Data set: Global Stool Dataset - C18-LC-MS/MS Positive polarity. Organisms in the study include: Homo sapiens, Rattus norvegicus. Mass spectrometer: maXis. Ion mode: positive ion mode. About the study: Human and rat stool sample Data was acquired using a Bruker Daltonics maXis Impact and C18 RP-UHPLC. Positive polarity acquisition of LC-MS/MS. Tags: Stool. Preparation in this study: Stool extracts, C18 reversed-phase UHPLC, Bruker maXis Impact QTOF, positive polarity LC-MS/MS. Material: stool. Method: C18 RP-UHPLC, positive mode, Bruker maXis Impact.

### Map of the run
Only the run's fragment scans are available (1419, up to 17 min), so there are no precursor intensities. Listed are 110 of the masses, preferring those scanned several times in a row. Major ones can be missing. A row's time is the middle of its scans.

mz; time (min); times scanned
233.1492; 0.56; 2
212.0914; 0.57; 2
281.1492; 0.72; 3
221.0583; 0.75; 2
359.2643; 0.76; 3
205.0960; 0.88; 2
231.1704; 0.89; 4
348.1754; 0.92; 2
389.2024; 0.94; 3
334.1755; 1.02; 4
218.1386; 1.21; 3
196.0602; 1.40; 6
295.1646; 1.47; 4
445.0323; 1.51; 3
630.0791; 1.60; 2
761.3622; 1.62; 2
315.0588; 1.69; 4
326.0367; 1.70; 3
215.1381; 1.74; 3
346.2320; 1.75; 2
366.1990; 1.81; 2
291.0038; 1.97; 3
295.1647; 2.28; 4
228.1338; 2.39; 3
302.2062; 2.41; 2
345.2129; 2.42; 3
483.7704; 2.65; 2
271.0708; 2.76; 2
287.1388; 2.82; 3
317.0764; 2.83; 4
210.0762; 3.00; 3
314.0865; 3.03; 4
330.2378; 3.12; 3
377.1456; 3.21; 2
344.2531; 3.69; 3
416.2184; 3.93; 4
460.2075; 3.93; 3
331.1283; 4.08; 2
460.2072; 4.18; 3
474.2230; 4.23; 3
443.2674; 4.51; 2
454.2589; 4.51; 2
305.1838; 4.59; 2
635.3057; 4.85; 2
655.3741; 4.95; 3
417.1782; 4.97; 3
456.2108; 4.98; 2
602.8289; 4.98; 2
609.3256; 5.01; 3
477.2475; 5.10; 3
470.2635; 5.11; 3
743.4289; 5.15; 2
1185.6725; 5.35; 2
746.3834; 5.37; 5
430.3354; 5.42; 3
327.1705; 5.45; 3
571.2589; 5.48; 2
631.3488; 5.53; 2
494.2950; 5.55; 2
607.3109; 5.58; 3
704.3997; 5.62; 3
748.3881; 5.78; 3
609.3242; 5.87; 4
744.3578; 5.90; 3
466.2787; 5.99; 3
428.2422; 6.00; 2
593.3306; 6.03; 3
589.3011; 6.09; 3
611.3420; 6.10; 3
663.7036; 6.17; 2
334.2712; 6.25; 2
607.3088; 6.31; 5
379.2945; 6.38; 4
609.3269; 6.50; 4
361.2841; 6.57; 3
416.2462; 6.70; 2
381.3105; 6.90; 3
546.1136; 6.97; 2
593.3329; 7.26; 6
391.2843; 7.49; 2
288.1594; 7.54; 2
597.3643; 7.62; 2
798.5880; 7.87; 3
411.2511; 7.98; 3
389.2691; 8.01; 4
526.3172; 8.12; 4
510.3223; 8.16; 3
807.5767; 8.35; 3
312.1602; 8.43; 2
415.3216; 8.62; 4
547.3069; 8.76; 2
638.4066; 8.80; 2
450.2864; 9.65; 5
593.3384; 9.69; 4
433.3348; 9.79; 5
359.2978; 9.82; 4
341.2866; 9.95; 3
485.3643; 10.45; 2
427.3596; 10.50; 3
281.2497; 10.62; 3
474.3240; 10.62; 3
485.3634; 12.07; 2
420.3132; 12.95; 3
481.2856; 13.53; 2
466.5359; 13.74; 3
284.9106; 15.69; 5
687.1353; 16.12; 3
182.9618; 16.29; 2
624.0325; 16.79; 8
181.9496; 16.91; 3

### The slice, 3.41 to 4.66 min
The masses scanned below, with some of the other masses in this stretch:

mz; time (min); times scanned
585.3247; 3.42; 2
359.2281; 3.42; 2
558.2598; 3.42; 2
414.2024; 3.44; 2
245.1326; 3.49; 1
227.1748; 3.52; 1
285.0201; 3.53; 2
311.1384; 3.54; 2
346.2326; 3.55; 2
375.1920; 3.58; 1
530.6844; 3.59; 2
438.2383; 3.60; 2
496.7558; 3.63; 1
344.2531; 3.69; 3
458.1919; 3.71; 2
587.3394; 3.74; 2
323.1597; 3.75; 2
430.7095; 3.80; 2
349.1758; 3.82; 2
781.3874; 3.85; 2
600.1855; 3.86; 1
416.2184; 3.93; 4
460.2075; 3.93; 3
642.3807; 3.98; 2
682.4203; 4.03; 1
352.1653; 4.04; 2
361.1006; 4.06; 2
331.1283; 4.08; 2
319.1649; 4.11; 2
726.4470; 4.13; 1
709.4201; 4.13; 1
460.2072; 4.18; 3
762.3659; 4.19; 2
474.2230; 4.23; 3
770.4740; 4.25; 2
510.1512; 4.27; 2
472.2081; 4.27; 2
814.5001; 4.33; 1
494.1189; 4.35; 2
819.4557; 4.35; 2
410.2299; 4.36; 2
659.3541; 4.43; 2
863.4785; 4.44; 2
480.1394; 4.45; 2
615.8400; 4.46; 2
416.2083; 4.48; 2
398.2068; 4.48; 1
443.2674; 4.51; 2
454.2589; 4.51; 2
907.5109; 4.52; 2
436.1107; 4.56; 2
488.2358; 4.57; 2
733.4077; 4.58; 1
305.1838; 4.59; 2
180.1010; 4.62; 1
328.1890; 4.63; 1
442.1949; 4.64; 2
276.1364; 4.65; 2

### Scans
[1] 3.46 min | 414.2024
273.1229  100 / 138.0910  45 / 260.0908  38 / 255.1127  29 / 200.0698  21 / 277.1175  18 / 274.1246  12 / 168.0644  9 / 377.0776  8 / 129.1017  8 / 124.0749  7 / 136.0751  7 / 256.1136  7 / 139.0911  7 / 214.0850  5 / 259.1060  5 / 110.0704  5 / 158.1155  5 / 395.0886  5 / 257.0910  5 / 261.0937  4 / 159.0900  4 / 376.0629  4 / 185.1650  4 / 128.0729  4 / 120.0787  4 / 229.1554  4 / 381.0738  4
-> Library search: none. Formula candidates: C22H28N3O5+ 0.17.

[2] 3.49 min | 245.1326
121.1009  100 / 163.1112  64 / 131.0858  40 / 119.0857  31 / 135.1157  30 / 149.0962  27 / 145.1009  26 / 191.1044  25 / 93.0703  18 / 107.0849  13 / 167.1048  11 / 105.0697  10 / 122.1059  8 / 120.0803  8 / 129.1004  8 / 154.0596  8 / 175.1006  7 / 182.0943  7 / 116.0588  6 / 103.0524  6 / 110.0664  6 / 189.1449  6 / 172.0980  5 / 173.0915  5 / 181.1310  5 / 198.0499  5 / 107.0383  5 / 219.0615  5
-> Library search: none. Formula candidates: C11H21N2O2S+ 0.41. Fragments with one fitting formula: 119.0857 C9H11+, 93.0703 C7H9+.

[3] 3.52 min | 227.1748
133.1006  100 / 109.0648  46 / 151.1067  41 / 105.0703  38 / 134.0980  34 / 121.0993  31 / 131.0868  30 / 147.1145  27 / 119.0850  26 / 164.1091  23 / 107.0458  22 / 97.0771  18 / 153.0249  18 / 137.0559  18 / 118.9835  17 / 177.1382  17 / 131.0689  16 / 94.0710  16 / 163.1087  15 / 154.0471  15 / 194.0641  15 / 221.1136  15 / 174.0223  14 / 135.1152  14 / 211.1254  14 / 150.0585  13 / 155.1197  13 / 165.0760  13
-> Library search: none. Formula: undetermined. Fragments with one fitting formula: 97.0771 C5H9N2+.

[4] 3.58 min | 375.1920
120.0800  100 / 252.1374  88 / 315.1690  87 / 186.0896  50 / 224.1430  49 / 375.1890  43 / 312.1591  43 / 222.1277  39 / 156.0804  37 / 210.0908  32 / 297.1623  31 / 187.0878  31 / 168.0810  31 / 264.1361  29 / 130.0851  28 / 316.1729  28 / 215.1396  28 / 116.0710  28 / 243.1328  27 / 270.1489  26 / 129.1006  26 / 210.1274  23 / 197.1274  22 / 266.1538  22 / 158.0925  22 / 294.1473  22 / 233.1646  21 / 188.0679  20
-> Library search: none. Formula candidates: C20H27N2O5+ 0.35. Neutral losses: C2H4O2 to 315.1690. Fragments with one fitting formula: 116.0710 C5H10NO2+.

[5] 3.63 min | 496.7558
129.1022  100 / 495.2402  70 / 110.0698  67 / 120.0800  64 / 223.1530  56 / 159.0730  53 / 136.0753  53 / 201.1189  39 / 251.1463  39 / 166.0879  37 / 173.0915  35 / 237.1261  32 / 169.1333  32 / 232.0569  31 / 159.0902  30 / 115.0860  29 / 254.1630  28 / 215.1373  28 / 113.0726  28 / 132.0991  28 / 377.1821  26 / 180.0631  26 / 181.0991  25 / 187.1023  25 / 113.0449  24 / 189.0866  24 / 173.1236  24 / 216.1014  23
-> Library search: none. Formula: undetermined. Fragments with one fitting formula: 115.0860 C5H11N2O+.

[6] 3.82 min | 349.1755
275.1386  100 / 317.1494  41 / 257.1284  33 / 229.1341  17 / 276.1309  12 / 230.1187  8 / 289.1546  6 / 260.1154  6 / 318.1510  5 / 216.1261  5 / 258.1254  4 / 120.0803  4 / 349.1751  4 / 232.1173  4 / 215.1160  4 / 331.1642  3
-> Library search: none. Formula candidates: C18H25N2O5+ 0.70; C15H29N2O5S+ 0.10. If right, neutral C18H24N2O5, [M+H]+. If C18H25N2O5+: assigned ions: 317.1494 C17H21N2O4+, 289.1546 C16H21N2O3+, 275.1386 C15H19N2O3+, 257.1284 C15H17N2O2+, 230.1187 C14H16NO2+, 229.1341 C14H17N2O+. Neutral losses: CH4O to 317.1494.

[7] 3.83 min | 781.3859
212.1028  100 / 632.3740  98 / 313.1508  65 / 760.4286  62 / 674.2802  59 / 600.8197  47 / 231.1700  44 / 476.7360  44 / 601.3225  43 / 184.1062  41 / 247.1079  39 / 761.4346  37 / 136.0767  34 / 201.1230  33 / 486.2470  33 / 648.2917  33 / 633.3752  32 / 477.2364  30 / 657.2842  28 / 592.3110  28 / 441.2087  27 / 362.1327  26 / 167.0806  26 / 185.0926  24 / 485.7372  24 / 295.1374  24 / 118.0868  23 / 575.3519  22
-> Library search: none. Formula: undetermined. Neutral losses: C6H12O6 to 601.3225. Fragments with one fitting formula: 118.0868 C5H12NO2+.

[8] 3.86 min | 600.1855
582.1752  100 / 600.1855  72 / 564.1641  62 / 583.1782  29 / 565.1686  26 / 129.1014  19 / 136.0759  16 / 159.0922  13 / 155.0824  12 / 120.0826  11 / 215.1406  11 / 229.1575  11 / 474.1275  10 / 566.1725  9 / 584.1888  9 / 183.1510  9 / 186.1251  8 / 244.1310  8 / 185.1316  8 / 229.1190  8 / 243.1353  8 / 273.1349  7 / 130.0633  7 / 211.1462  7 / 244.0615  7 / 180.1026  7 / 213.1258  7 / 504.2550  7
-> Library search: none. Formula candidates: C25H34N3O12S+ 0.28. Neutral losses: H2O to 582.1752, 2 H2O to 564.1641.

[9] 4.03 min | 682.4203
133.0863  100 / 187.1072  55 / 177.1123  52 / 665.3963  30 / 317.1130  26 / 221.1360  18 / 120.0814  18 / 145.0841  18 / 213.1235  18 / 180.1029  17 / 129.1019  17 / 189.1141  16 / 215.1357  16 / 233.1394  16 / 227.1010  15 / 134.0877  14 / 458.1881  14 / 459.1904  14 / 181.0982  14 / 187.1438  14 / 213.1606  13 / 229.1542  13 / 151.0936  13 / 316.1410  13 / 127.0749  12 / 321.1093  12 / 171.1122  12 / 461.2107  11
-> Likely formula C29H60O16 ([M+NH4]+, ion C29H64NO16+). This scan alone may not settle the call. Estimated probability 0.71.
Assigned peaks: 665.3963 C29H61O16+ | 321.1093 C20H17O4+ | 317.1130 C21H17O3+ | 316.1410 C14H22NO7+ | 233.1394 C11H21O5+ | 221.1360 C10H21O5+ | 180.1029 C10H14NO2+ | 177.1123 C8H17O4+ | 145.0841 C7H13O3+ | 133.0863 C6H13O3+ | 127.0749 C7H11O2+

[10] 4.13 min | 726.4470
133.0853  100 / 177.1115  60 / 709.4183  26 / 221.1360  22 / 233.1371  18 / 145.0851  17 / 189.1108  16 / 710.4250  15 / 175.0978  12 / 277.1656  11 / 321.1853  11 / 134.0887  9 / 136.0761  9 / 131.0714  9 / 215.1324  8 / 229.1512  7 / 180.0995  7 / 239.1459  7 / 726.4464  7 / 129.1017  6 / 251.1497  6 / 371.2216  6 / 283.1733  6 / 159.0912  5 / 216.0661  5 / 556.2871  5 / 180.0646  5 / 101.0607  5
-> Best ion formula, uncertain: C31H68NO17+. This ion alone may not settle the call. Estimated probability 0.70.
Assigned peaks: 726.4464 C31H68NO17+ (precursor) | 709.4183 C31H65O17+ | 371.2216 C23H31O4+ | 321.1853 C22H25O2+ | 283.1733 C12H27O7+ | 277.1656 C13H25O6+ | 251.1497 C11H23O6+ | 239.1459 C10H23O6+ | 233.1371 C11H21O5+ | 221.1360 C10H21O5+ | 216.0661 C12H10NO3+ | 189.1108 C9H17O4+ | 180.0646 C9H10NO3+ | 177.1115 C8H17O4+ | 175.0978 C8H15O4+ | 145.0851 C7H13O3+ | 133.0853 C6H13O3+ | 131.0714 C6H11O3+ | 101.0607 C5H9O2+

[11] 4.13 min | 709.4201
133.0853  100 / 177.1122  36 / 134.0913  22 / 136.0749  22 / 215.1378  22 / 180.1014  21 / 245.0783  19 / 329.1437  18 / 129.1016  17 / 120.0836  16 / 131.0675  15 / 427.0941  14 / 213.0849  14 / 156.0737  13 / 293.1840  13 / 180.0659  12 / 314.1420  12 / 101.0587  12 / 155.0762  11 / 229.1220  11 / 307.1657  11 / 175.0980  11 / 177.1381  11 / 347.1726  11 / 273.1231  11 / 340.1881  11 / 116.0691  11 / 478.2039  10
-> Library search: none. Formula: undetermined. Fragments with one fitting formula: 116.0691 C5H10NO2+.

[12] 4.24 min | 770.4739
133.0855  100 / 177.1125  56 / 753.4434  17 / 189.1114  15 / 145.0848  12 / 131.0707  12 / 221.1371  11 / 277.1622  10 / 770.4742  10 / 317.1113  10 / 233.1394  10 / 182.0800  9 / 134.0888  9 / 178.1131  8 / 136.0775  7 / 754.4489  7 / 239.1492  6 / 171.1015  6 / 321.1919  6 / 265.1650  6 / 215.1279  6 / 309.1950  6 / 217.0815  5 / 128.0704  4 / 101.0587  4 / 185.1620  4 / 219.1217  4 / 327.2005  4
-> Best ion formula, uncertain: C33H72NO18+. Estimated probability 0.65.
Assigned peaks: 770.4742 C33H72NO18+ (precursor) | 753.4434 C33H69O18+ | 321.1919 C15H29O7+ | 277.1622 C13H25O6+ | 265.1650 C12H25O6+ | 239.1492 C10H23O6+ | 233.1394 C11H21O5+ | 221.1371 C10H21O5+ | 215.1279 C11H19O4+ | 189.1114 C9H17O4+ | 182.0800 C9H12NO3+ | 177.1125 C8H17O4+ | 171.1015 C9H15O3+ | 145.0848 C7H13O3+ | 133.0855 C6H13O3+ | 131.0707 C6H11O3+ | 101.0587 C5H9O2+

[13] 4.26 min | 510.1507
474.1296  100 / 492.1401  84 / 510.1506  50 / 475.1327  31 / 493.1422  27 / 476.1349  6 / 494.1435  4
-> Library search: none. Formula candidates: C25H24N3O9+ 0.14. Neutral losses: H2O to 492.1401, 2 H2O to 474.1296.

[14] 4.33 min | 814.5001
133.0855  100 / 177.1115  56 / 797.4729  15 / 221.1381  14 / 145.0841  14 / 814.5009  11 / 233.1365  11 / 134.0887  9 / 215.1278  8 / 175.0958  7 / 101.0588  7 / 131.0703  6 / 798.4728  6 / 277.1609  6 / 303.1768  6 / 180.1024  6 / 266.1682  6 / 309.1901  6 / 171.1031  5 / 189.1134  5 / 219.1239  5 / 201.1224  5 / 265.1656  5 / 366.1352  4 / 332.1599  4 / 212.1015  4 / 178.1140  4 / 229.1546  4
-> Best ion formula, uncertain: C35H76NO19+. Estimated probability 0.65.
Assigned peaks: 814.5009 C35H76NO19+ (precursor) | 798.4728 C34H72NO19+ | 797.4729 C35H73O19+ | 309.1901 C14H29O7+ | 265.1656 C12H25O6+ | 233.1365 C11H21O5+ | 221.1381 C10H21O5+ | 219.1239 C10H19O5+ | 215.1278 C11H19O4+ | 189.1134 C9H17O4+ | 180.1024 C10H14NO2+ | 177.1115 C8H17O4+ | 175.0958 C8H15O4+ | 145.0841 C7H13O3+ | 133.0855 C6H13O3+ | 131.0703 C6H11O3+ | 101.0588 C5H9O2+

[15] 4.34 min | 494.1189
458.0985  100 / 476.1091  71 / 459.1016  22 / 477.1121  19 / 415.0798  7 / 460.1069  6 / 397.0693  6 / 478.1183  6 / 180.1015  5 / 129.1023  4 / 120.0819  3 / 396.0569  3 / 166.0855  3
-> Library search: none. Formula candidates: C24H20N3O9+ 0.40; C22H21N3NaO9+ 0.09. Neutral losses: H2O to 476.1091, 2 H2O to 458.0985.

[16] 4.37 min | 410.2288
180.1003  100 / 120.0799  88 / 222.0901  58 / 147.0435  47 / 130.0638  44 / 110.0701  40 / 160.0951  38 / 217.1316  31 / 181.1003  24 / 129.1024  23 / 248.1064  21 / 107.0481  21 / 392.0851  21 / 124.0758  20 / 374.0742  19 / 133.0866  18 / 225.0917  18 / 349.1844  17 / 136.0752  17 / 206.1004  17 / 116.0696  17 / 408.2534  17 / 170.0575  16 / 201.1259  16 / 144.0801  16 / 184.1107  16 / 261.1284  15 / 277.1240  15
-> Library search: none. Formula candidates: C20H32N3O6+ 0.11. Fragments with one fitting formula: 116.0696 C5H10NO2+.

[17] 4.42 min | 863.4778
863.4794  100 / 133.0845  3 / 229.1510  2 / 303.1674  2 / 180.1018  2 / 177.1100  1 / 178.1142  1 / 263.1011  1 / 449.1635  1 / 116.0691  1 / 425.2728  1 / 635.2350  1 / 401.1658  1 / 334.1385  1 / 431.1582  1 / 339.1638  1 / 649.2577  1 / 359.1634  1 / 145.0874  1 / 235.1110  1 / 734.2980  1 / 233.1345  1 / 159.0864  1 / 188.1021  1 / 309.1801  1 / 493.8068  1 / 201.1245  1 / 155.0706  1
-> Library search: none. Formula: undetermined. Fragments with one fitting formula: 116.0691 C5H10NO2+.

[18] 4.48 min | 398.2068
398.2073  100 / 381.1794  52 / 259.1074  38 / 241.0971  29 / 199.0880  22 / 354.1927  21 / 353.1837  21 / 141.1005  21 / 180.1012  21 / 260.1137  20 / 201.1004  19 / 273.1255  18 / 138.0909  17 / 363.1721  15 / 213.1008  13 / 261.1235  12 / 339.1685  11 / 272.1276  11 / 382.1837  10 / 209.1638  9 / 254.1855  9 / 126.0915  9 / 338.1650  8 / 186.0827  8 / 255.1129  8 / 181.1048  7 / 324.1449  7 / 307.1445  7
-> Likely formula C22H27N3O4 ([M+H]+, ion C22H28N3O4+). Estimated probability 0.86. Likely class: Tetrapyrroles and derivatives.
Assigned peaks: 398.2073 C22H28N3O4+ (precursor) | 381.1794 C22H25N2O4+ | 363.1721 C22H23N2O3+ | 353.1837 C21H25N2O3+ | 339.1685 C20H23N2O3+ | 307.1445 C19H19N2O2+ | 272.1276 C16H18NO3+ | 261.1235 C14H17N2O3+ | 259.1074 C14H15N2O3+ | 255.1129 C15H15N2O2+ | 241.0971 C14H13N2O2+ | 213.1008 C13H13N2O+ | 209.1638 C12H21N2O+ | 201.1004 C12H13N2O+ | 199.0880 C12H11N2O+ | 180.1012 C10H14NO2+ | 141.1005 C7H13N2O+ | 138.0909 C8H12NO+ | 126.0915 C7H12NO+

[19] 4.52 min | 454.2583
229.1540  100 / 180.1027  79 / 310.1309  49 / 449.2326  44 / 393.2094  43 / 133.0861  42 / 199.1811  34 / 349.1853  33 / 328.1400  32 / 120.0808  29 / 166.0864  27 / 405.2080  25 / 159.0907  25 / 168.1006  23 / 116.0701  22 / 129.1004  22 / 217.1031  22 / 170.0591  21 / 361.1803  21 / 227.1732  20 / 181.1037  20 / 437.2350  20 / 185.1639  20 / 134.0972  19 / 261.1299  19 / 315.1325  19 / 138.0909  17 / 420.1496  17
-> Best ion formula, uncertain: C24H37FNO6+. This scan alone may not settle the call. Estimated probability 0.83.
Assigned peaks: 437.2350 C24H34FO6+ | 405.2080 C23H30FO5+ | 393.2094 C22H30FO5+ | 361.1803 C21H26FO4+ | 310.1309 C15H20NO6+

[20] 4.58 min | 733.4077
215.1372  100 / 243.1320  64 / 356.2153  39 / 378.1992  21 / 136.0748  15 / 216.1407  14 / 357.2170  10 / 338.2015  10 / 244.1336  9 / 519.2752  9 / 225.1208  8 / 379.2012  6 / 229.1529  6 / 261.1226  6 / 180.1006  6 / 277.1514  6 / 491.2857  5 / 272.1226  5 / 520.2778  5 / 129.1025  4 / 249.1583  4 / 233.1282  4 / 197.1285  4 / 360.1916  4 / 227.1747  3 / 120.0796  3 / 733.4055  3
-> Likely formula C36H56N6O10 ([M+H]+, ion C36H57N6O10+). Estimated probability 0.88. Likely class: Polypeptides.
Assigned peaks: 733.4055 C36H57N6O10+ (precursor) | 338.2015 C12H28N5O6+ | 261.1226 C14H17N2O3+ | 249.1583 C14H21N2O2+ | 233.1282 C13H17N2O2+ | 229.1529 C11H21N2O3+ | 215.1372 C10H19N2O3+ | 180.1006 C10H14NO2+ | 136.0748 C8H10NO+ | 129.1025 C6H13N2O+

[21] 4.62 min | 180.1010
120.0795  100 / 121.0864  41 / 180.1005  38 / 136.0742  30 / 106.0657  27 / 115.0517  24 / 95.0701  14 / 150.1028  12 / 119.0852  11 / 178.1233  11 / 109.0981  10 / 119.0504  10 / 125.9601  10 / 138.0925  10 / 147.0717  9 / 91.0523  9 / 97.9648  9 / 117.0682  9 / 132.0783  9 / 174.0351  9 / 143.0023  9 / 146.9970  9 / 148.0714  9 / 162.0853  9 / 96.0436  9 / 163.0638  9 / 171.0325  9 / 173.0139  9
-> Likely formula C10H13NO2 ([M+H]+, ion C10H14NO2+). Estimated probability 0.78.
Assigned peaks: 180.1005 C10H14NO2+ (precursor) | 138.0925 C8H12NO+ | 136.0742 C8H10NO+ | 120.0795 C8H10N+ | 119.0852 C9H11+ | 119.0504 C8H7O+ | 117.0682 C9H9+ | 106.0657 C7H8N+ | 96.0436 C5H6NO+ | 91.0523 C7H7+

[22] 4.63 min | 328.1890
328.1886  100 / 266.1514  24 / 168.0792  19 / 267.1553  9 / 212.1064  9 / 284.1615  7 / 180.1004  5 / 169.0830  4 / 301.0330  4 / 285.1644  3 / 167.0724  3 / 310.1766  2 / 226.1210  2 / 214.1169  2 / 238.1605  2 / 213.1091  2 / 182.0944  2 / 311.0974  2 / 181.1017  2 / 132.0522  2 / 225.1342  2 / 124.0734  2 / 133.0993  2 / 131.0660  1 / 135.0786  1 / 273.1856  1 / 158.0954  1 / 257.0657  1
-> Best ion formula, uncertain: C20H26NO3+. This scan alone may not settle the call. Estimated probability 0.75.
Assigned peaks: 328.1886 C20H26NO3+ (precursor) | 310.1766 C20H24NO2+ | 284.1615 C18H22NO2+ | 273.1856 C18H25O2+ | 266.1514 C18H20NO+ | 238.1605 C17H20N+ | 226.1210 C15H16NO+ | 212.1064 C14H14NO+ | 182.0944 C13H12N+ | 180.1004 C10H14NO2+ | 168.0792 C12H10N+ | 158.0954 C11H12N+ | 135.0786 C9H11O+ | 133.0993 C10H13+

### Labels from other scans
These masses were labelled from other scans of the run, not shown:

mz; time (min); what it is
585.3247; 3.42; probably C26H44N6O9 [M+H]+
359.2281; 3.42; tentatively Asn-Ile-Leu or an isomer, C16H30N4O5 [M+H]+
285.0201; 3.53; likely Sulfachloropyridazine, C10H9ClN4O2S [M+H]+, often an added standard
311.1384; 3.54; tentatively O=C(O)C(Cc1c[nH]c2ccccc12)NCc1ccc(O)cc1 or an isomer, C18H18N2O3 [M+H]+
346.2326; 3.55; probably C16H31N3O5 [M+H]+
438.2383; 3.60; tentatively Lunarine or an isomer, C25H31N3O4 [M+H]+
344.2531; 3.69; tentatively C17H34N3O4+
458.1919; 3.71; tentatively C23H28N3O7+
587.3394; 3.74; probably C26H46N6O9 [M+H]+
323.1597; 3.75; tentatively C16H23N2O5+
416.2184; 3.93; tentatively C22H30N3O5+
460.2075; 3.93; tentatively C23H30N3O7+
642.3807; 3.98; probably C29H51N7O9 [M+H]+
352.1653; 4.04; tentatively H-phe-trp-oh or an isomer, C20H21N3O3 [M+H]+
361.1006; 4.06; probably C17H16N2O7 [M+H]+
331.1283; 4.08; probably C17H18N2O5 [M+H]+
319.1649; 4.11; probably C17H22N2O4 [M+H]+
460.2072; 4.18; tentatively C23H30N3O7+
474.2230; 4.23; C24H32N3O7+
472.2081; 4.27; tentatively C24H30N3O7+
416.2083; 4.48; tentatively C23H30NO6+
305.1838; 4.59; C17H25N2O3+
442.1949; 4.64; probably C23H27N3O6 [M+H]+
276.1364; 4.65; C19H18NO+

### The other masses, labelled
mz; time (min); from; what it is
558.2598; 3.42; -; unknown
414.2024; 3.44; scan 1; unknown
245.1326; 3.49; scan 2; unknown
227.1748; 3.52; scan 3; unknown
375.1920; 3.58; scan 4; unknown
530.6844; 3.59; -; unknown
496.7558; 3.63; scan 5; unknown
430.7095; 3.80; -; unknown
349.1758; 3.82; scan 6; unknown
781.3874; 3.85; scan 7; unknown
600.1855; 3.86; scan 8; unknown
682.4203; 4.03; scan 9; probably C29H60O16 [M+NH4]+
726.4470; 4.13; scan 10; tentatively C31H68NO17+
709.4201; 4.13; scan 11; unknown
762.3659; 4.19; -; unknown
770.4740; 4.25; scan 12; tentatively C33H72NO18+
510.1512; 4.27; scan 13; unknown
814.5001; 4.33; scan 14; tentatively C35H76NO19+
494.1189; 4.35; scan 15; unknown
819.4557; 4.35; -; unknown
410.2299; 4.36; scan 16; unknown
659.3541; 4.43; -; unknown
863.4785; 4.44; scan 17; unknown
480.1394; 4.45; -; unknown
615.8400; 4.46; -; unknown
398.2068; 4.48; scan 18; probably C22H27N3O4 [M+H]+
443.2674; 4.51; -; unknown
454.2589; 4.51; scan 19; tentatively C24H37FNO6+
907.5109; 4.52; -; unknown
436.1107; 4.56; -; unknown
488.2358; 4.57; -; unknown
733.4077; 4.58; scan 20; probably C36H56N6O10 [M+H]+
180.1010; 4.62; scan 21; probably C10H13NO2 [M+H]+
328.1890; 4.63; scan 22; tentatively C20H26NO3+